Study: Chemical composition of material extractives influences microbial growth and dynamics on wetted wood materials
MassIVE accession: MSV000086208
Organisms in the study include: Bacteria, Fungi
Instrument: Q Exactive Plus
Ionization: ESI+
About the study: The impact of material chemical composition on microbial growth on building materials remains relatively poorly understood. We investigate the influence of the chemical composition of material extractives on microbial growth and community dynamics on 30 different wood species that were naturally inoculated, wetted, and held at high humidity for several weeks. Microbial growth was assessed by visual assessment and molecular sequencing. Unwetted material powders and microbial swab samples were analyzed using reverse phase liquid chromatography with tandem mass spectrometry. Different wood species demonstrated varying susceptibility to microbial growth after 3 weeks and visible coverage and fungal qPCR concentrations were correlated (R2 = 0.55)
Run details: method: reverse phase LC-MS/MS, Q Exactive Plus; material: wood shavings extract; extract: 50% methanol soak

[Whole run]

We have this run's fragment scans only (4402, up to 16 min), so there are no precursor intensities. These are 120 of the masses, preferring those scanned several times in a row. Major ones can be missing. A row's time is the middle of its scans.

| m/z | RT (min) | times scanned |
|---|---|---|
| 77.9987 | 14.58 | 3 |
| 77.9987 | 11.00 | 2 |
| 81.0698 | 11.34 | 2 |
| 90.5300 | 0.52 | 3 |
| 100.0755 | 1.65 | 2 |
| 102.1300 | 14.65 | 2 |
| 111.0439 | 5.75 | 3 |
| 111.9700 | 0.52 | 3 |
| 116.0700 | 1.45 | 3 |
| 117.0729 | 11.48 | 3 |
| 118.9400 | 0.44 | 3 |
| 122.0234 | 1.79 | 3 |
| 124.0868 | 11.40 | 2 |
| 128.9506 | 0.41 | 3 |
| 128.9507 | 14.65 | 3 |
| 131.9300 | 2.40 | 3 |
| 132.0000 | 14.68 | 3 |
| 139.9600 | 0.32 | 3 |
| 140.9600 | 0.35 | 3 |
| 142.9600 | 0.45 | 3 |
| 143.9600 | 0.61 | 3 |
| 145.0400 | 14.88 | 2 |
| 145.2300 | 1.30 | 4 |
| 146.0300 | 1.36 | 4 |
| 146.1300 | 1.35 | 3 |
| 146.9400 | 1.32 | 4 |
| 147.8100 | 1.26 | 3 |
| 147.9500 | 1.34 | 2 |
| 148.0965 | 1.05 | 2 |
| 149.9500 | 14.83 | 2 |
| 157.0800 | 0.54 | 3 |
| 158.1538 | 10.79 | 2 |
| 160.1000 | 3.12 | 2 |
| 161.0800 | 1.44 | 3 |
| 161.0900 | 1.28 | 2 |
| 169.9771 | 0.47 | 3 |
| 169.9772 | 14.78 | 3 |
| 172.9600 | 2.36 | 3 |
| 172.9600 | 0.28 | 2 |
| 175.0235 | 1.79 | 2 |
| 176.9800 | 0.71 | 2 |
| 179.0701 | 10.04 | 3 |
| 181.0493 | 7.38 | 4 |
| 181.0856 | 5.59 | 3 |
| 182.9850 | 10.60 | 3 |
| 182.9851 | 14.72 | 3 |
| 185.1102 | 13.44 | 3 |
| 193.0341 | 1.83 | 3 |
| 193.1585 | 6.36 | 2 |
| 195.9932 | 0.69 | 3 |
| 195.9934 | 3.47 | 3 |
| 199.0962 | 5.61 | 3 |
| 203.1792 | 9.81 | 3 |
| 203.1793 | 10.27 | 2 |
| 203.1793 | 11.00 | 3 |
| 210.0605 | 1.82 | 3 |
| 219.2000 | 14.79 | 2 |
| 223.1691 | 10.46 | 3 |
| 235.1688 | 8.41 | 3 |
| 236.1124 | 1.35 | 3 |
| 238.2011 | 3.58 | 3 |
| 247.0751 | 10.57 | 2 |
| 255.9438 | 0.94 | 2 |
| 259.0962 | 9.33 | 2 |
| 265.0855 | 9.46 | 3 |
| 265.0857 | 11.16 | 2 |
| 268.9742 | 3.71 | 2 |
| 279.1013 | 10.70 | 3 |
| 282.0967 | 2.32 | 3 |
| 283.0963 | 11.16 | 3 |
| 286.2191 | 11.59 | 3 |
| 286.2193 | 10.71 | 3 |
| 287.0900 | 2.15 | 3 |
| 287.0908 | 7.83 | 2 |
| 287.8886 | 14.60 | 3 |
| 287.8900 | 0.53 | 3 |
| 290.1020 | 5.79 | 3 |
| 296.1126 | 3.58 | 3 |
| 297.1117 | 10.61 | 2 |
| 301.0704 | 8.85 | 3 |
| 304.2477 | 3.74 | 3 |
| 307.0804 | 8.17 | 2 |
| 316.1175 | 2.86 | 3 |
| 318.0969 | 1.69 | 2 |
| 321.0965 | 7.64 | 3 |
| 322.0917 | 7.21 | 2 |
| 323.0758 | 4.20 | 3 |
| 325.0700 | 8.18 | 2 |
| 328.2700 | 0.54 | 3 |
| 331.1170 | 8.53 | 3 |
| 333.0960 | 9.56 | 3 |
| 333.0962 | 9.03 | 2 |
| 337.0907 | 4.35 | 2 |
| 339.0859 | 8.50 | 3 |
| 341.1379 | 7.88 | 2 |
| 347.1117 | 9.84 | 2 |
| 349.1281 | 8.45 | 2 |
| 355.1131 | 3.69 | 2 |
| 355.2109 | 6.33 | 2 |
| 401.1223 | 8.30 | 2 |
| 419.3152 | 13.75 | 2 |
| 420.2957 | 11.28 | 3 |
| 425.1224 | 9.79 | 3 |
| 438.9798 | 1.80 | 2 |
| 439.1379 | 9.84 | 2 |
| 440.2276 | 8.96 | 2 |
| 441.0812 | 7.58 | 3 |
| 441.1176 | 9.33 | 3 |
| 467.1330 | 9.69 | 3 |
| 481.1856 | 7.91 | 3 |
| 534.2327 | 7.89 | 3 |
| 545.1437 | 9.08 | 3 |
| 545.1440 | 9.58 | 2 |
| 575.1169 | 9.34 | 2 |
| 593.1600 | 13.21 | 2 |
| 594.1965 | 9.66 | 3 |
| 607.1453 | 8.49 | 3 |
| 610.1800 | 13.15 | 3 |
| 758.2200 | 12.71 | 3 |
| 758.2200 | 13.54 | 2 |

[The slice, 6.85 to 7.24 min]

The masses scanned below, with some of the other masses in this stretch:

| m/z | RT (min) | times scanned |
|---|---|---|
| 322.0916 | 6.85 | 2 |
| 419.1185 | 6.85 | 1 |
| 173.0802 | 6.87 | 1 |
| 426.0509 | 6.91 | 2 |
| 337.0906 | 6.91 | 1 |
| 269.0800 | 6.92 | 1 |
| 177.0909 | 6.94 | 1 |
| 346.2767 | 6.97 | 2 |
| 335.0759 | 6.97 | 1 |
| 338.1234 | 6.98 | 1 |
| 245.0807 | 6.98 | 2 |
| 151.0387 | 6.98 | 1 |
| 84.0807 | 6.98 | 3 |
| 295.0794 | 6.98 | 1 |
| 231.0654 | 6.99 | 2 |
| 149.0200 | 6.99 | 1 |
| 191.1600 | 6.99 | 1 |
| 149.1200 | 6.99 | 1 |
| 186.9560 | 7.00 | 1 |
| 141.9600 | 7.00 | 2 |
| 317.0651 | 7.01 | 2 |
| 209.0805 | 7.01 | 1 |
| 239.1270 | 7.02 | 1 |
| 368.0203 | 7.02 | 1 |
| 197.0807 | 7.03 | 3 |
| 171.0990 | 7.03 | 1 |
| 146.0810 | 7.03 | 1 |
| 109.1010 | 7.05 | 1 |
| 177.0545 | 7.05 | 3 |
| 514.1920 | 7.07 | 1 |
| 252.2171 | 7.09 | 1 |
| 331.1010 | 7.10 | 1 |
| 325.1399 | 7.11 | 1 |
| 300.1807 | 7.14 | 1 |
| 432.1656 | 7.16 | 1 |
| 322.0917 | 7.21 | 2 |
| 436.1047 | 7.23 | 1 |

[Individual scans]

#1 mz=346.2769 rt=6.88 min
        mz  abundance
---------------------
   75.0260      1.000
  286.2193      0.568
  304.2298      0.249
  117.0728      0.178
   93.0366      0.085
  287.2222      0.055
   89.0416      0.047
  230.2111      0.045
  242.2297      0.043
Best formula C19H39NO2S as [M+H]+; not identified further.
Peak assignments: 75.0260: C3H7S+ | 89.0416: C4H9S+ | 93.0366: C3H9OS+ | 117.0728: C6H13S+ | 230.2111: C13H28NO2+ (loss of C6H12S) | 286.2193: C16H32NOS+ (loss of C3H8O) | 304.2298: C16H34NO2S+ (loss of C3H6)

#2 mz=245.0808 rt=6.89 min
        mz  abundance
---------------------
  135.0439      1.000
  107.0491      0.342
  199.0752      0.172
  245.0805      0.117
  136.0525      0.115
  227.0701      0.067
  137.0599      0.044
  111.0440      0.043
piceatannol, C14H12O4, [M+H]+, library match (level 2). SMILES Oc1cc(O)cc(C=Cc2ccc(O)c(O)c2)c1.
Peak assignments: 107.0491: C7H7O+ (loss of C7H6O3) | 111.0440: C6H7O2+ (loss of C8H6O2) | 135.0439: C8H7O2+ (loss of C6H6O2) | 136.0525: C8H8O2+• | 137.0599: C8H9O2+ (loss of C6H4O2) | 199.0752: C13H11O2+ (loss of CH2O2) | 227.0701: C14H11O3+ (loss of H2O) | 245.0805: C14H13O4+ (precursor)

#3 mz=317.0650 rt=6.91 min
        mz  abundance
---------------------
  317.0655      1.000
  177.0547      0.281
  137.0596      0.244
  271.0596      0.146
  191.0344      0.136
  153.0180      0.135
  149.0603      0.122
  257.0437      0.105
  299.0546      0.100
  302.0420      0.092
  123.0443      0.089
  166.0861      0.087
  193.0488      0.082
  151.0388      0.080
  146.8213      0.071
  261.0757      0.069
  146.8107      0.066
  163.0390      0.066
Composition C16H13O7+; not identified further. Confidence 1.00.
Peak assignments: 123.0443: C7H7O2+ (loss of C9H6O5) | 137.0596: C8H9O2+ (loss of C8H4O5) | 149.0603: C9H9O2+ (loss of C7H4O5) | 151.0388: C8H7O3+ (loss of C8H6O4) | 153.0180: C7H5O4+ (loss of C9H8O3) | 163.0390: C9H7O3+ (loss of C7H6O4) | 177.0547: C10H9O3+ (loss of C6H4O4) | 191.0344: C10H7O4+ (loss of C6H6O3) | 193.0488: C10H9O4+ (loss of C6H4O3) | 257.0437: C14H9O5+ (loss of C2H4O2) | 261.0757: C14H13O5+ (loss of C2O2) | 271.0596: C15H11O5+ (loss of CH2O2) | 299.0546: C16H11O6+ (loss of H2O) | 302.0420: C15H10O7+• | 317.0655: C16H13O7+ (precursor)

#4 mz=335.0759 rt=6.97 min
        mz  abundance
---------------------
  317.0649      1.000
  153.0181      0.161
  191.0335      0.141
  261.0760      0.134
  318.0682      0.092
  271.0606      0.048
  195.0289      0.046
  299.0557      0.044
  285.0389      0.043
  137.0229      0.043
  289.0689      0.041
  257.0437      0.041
Likely formula C16H14O8 ([M+H]+, ion C16H15O8+). Confidence 0.99.
Peak assignments: 137.0229: C7H5O3+ (loss of C9H10O5) | 153.0181: C7H5O4+ (loss of C9H10O4) | 191.0335: C10H7O4+ (loss of C6H8O4) | 195.0289: C9H7O5+ (loss of C7H8O3) | 257.0437: C14H9O5+ (loss of C2H6O3) | 261.0760: C14H13O5+ (loss of C2H2O3) | 271.0606: C15H11O5+ (loss of CH2O2 + H2O) | 285.0389: C15H9O6+ | 299.0557: C16H11O6+ (loss of 2 H2O) | 317.0649: C16H13O7+ (loss of H2O)
Structure candidates for C16H14O8 [M+H]+, most likely first: 0.19 COc1c(O)cc(CC2(O)Oc3cc(O)cc(O)c3C2=O)cc1O | 0.05 COc1cc(C2(O)CC(=O)c3c(O)cc(O)cc3O2)cc(O)c1O | 0.04 COc1c(O)cc(C2(O)CC(=O)c3c(O)cc(O)cc3O2)cc1O | 0.72 not listed

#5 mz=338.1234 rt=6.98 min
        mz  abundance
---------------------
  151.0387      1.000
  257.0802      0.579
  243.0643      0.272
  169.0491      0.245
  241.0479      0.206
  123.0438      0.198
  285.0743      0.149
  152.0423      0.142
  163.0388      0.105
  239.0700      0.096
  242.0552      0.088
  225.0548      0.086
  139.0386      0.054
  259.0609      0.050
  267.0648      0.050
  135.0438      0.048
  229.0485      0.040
Likely formula C16H16O7 ([M+NH4]+, ion C16H20NO7+). Confidence 0.92.
Peak assignments: 123.0438: C7H7O2+ | 135.0438: C8H7O2+ | 139.0386: C7H7O3+ (loss of C9H13NO4) | 151.0387: C8H7O3+ (loss of C8H13NO4) | 163.0388: C9H7O3+ (loss of C7H13NO4) | 169.0491: C8H9O4+ (loss of C8H11NO3) | 225.0548: C14H9O3+ | 229.0485: C13H9O4+ | 239.0700: C15H11O3+ | 243.0643: C14H11O4+ | 257.0802: C15H13O4+ | 267.0648: C16H11O4+

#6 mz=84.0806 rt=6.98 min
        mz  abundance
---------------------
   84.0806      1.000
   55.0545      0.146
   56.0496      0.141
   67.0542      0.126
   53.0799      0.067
Likely formula C5H9N ([M+H]+, ion C5H10N+). Confidence 0.87.
Peak assignments: 55.0545: C4H7+ (loss of CH3N) | 56.0496: C3H6N+ (loss of C2H4) | 67.0542: C5H7+ (loss of NH3) | 84.0806: C5H10N+ (precursor)
Structure candidates for C5H9N [M+H]+, most likely first: 0.15 5-methyl-1-azaspiro[2.2]pentane, CC1CC12CN2 | 0.13 4-ethyl-2-azabicyclo[1.1.0]butane, CCC1C2NC12 | 0.12 1,2,3,6-Tetrahydropyridine, C1=CCNCC1 | 0.60 not listed

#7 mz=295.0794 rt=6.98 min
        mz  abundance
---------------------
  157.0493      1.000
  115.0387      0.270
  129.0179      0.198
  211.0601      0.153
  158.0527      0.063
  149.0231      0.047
Tentative composition C14H15O7+. Confidence 0.89.
Peak assignments: 115.0387: C5H7O3+ (loss of C9H8O4) | 129.0179: C5H5O4+ (loss of C9H10O3) | 149.0231: C8H5O3+ (loss of C6H10O4) | 157.0493: C7H9O4+ (loss of C7H6O3) | 211.0601: C10H11O5+ (loss of C4H4O2)

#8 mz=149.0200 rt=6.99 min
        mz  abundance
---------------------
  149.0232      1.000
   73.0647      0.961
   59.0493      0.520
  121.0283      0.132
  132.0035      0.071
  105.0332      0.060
No formula scored well. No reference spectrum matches.

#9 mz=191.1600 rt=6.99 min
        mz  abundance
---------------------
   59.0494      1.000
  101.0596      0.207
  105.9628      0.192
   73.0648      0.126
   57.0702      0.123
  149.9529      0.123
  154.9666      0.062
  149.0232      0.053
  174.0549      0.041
No formula scored well. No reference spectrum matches.

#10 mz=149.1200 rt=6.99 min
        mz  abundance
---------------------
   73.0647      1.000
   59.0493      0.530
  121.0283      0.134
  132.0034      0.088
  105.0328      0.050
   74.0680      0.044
No formula scored well. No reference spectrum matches.

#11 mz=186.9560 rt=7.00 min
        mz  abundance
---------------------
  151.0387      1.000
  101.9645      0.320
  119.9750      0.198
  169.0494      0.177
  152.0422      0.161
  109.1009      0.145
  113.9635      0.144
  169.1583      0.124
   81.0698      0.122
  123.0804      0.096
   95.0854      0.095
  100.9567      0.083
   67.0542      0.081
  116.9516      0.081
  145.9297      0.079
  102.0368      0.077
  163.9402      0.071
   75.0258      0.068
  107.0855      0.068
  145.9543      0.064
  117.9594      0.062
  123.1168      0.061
Likely iron adduct ion: FeC4H5NO4+. Confidence 0.91.

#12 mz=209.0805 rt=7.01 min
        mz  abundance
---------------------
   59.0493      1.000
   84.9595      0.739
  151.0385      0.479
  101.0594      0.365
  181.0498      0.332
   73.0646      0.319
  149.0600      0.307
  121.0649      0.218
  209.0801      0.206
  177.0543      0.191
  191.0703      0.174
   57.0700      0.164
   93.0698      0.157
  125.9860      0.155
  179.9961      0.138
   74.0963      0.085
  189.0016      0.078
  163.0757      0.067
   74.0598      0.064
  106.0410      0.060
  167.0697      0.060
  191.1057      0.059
Composition C11H13O4+; not identified further. Confidence 1.00.
Peak assignments: 57.0700: C4H9+ (loss of C7H4O4) | 59.0493: C3H7O+ (loss of C8H6O3) | 73.0646: C4H9O+ (loss of C7H4O3) | 93.0698: C7H9+ (loss of C4H4O4) | 101.0594: C5H9O2+ (loss of C6H4O2) | 121.0649: C8H9O+ (loss of C3H4O3) | 149.0600: C9H9O2+ (loss of C2H4O2) | 151.0385: C8H7O3+ (loss of C3H6O) | 163.0757: C10H11O2+ (loss of CH2O2) | 167.0697: C9H11O3+ (loss of C2H2O) | 177.0543: C10H9O3+ (loss of CH4O) | 181.0498: C9H9O4+ (loss of C2H4) | 191.0703: C11H11O3+ (loss of H2O) | 209.0801: C11H13O4+ (precursor)
Structure candidates for C11H12O4 [M+H]+, most likely first: 0.19 Sinapaldehyde, COc1cc(C=CC=O)cc(OC)c1O | 0.06 Methyl ferulate, COC(=O)C=Cc1ccc(O)c(OC)c1 | 0.75 not listed

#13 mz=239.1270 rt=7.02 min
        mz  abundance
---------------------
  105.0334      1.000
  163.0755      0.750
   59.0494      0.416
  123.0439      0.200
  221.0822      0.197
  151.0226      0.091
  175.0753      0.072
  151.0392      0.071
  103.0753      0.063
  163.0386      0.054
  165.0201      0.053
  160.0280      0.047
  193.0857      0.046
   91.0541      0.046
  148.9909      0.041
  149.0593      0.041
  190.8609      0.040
Likely formula C13H18O4 ([M+H]+, ion C13H19O4+). Confidence 0.95.
Peak assignments: 59.0494: C3H7O+ (loss of C10H12O3) | 91.0541: C7H7+ (loss of C6H12O4) | 103.0753: C5H11O2+ (loss of C8H8O2) | 105.0334: C7H5O+ (loss of C6H14O3) | 123.0439: C7H7O2+ (loss of C6H12O2) | 149.0593: C9H9O2+ (loss of C4H10O2) | 151.0392: C8H7O3+ (loss of C5H12O) | 163.0755: C10H11O2+ (loss of C3H8O2) | 175.0753: C11H11O2+ | 193.0857: C11H13O3+ (loss of C2H6O)
Structure candidates for C13H18O4 [M+H]+, most likely first: 0.14 2-[2-(2-methoxyethoxy)ethoxy]-1-phenylethanone, COCCOCCOCC(=O)c1ccccc1 | 0.09 1-(2-hydroxypropoxy)propan-2-yl benzoate, CC(O)COCC(C)OC(=O)c1ccccc1 | 0.77 not listed

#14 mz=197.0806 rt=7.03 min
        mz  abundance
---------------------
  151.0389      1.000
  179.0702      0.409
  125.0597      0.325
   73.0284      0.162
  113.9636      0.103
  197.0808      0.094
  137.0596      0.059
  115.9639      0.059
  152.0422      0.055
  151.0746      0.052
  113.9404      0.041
Tentatively beta-Hydroxypropiovanillone, COc1cc(C(=O)CCO)ccc1O (C10H12O4, [M+H]+). Confidence 0.64.
Peak assignments: 73.0284: C3H5O2+ (loss of C7H8O2) | 125.0597: C7H9O2+ (loss of C3H4O2) | 137.0596: C8H9O2+ (loss of C2H4O2) | 151.0389: C8H7O3+ (loss of C2H6O) | 151.0746: C9H11O2+ (loss of CH2O2) | 179.0702: C10H11O3+ (loss of H2O) | 197.0808: C10H13O4+ (precursor)
Structure candidates for C10H12O4 [M+H]+, most likely first: 0.64 beta-Hydroxypropiovanillone, COc1cc(C(=O)CCO)ccc1O | 0.03 2,4'-dihydroxy-3'-methoxypropiophenone, COc1cc(C(=O)C(C)O)ccc1O | 0.33 not listed

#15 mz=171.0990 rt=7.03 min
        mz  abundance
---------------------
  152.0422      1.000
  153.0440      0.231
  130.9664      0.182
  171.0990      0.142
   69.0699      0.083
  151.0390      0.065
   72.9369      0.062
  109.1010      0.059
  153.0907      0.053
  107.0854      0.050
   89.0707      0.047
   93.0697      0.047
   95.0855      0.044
No formula scored well. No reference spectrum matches.

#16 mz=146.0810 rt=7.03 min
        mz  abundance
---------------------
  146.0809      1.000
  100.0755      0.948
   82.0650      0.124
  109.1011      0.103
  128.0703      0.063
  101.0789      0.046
Likely formula C6H11NO3 ([M+H]+, ion C6H12NO3+). Confidence 0.97.
Peak assignments: 82.0650: C5H8N+ (loss of CH2O2 + H2O) | 100.0755: C5H10NO+ (loss of CH2O2) | 128.0703: C6H10NO2+ (loss of H2O) | 146.0809: C6H12NO3+ (precursor)
Structure candidates for C6H11NO3 [M+H]+, most likely first: 0.15 CN1CC(O)CC1C(=O)O | 0.09 O=C(O)C1CCC(O)CN1 | 0.76 not listed

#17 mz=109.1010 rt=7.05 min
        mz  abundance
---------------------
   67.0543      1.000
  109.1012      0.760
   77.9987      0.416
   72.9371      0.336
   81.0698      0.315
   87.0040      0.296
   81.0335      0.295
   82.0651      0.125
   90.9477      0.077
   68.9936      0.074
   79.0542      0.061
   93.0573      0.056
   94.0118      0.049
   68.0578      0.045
Tentative composition C8H13+.

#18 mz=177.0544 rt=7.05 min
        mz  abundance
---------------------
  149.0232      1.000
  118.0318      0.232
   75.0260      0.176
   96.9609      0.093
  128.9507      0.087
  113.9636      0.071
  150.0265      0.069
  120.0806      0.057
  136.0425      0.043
Likely Monoethyl phthalate, CCOC(=O)c1ccccc1C(=O)O or a close isomer (C10H10O4, [M+H-H2O]+). Confidence 0.75.
Peak assignments: 149.0232: C8H5O3+ (loss of C2H4)
Structure candidates for C10H10O4 [M+H-H2O]+, most likely first: 0.25 Monoethyl phthalate, CCOC(=O)c1ccccc1C(=O)O | 0.75 not listed

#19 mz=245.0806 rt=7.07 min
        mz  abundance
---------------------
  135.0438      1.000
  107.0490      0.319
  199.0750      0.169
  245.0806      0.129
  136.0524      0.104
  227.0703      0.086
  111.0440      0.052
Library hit: piceatannol; C14H12O4; [M+H]+; C(=Cc1cc(O)cc(O)c1)c1ccc(O)c(O)c1. Isomers are not excluded.
Peak assignments: 107.0490: C7H7O+ (loss of C7H6O3) | 111.0440: C6H7O2+ (loss of C8H6O2) | 135.0438: C8H7O2+ (loss of C6H6O2) | 136.0524: C8H8O2+• | 199.0750: C13H11O2+ (loss of CH2O2) | 227.0703: C14H11O3+ (loss of H2O) | 245.0806: C14H13O4+ (precursor)

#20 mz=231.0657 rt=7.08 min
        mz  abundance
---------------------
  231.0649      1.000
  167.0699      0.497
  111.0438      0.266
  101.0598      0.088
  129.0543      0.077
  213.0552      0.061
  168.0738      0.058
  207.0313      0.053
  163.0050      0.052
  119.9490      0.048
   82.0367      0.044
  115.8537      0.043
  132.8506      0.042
Tentative composition C13H11O4+. This scan alone may not settle the call.

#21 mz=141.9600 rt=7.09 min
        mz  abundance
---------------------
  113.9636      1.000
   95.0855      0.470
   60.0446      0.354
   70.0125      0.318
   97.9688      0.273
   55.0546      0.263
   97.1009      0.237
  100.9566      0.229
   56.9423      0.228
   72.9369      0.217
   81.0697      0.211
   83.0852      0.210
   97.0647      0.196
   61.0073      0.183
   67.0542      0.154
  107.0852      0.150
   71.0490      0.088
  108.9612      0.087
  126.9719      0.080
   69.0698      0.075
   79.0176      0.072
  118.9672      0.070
No formula scored well. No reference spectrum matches.

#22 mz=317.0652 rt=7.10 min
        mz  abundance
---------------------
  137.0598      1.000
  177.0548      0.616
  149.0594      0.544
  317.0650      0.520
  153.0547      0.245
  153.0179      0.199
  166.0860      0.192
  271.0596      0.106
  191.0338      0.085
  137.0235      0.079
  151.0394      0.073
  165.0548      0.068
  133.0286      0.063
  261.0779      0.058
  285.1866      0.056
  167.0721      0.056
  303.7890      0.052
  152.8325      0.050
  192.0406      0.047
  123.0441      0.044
Comes out with scan 4, and together they fit one molecule, C16H14O8, as [M+H]+ there and [M+H-H2O]+ here. So this ion is probably C16H13O7+.
Peak assignments: 123.0441: C7H7O2+ (loss of C9H6O5) | 133.0286: C8H5O2+ (loss of C8H8O5) | 137.0235: C7H5O3+ (loss of C9H8O4) | 137.0598: C8H9O2+ (loss of C8H4O5) | 149.0594: C9H9O2+ (loss of C7H4O5) | 151.0394: C8H7O3+ (loss of C8H6O4) | 153.0179: C7H5O4+ (loss of C9H8O3) | 153.0547: C8H9O3+ (loss of C8H4O4) | 165.0548: C9H9O3+ (loss of C7H4O4) | 177.0548: C10H9O3+ (loss of C6H4O4) | 191.0338: C10H7O4+ (loss of C6H6O3) | 271.0596: C15H11O5+ (loss of CH2O2) | 317.0650: C16H13O7+ (precursor)

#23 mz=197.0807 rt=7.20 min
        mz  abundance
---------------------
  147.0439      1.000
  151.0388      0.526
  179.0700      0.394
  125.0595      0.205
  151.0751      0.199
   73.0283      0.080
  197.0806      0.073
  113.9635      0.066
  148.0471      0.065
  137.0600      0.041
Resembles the [M+H]+ spectrum of Vanillylmandelic acid (COc1cc(C(O)C(=O)O)ccc1O, m/z 199.0601); the precursor differs by +CH2 -O. That gives C10H12O4 ([M+H]+). The scaffold is a hypothesis.
Peak assignments: 125.0595: C7H9O2+ (loss of C3H4O2) | 137.0600: C8H9O2+ (loss of C2H4O2) | 147.0439: C9H7O2+ | 151.0388: C8H7O3+ (loss of C2H6O) | 151.0751: C9H11O2+ (loss of CH2O2) | 179.0700: C10H11O3+ (loss of H2O) | 197.0806: C10H13O4+ (precursor)

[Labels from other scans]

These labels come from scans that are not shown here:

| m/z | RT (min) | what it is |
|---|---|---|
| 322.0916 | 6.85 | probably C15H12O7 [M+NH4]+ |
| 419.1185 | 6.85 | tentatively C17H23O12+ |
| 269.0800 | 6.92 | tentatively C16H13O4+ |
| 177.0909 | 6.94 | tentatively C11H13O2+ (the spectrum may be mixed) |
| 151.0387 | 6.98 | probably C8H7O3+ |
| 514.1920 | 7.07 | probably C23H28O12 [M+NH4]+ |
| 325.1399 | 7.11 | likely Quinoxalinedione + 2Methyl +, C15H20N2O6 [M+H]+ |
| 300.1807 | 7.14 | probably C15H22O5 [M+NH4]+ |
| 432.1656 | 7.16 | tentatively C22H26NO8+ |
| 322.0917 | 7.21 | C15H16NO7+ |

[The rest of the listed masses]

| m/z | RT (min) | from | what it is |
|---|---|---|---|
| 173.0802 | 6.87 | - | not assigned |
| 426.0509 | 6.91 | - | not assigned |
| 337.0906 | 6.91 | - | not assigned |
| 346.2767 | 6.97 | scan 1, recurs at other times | probably C19H39NO2S [M+H]+ (perhaps background, or a peak's tail) |
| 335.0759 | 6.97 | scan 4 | probably C16H14O8 [M+H]+ |
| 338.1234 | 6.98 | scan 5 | probably C16H16O7 [M+NH4]+ |
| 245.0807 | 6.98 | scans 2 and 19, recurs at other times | putatively piceatannol, C14H12O4 [M+H]+ (perhaps background, or a peak's tail) |
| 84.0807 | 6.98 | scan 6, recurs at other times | probably C5H9N [M+H]+ (perhaps background, or a peak's tail) |
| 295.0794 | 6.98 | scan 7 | tentatively C14H15O7+ |
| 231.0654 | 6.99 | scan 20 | tentatively C13H11O4+ |
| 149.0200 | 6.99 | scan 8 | not assigned |
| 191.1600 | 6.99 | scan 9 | not assigned |
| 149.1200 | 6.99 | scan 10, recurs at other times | not assigned (perhaps background, or a peak's tail) |
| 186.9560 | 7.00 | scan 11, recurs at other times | probably an iron adduct ion (perhaps background, or a peak's tail) |
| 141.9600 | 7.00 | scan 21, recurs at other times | not assigned (perhaps background, or a peak's tail) |
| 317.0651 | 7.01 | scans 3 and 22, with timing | probably [M+H-H2O]+ of the molecule that gives 335.0759 (C16H14O8) |
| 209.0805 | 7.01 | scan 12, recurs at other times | C11H13O4+ (perhaps background, or a peak's tail) |
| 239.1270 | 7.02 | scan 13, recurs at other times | probably C13H18O4 [M+H]+ (perhaps background, or a peak's tail) |
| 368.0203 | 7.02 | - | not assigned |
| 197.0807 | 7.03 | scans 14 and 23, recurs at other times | tentatively beta-Hydroxypropiovanillone, C10H12O4 [M+H]+ (perhaps background, or a peak's tail) |
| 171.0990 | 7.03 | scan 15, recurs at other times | not assigned (perhaps background, or a peak's tail) |
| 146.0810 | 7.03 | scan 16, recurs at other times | probably C6H11NO3 [M+H]+ (perhaps background, or a peak's tail) |
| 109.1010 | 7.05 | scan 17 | tentatively C8H13+ |
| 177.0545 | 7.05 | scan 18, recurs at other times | likely Monoethyl phthalate or an isomer, C10H10O4 [M+H-H2O]+, usually a lab contaminant (perhaps background, or a peak's tail) |
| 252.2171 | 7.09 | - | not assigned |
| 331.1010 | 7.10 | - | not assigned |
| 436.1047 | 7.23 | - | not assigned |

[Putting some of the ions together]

- At 6.97 min, 2 masses probably come from one molecule, C16H14O8: 335.0759 [M+H]+ and 317.0651 [M+H-H2O]+.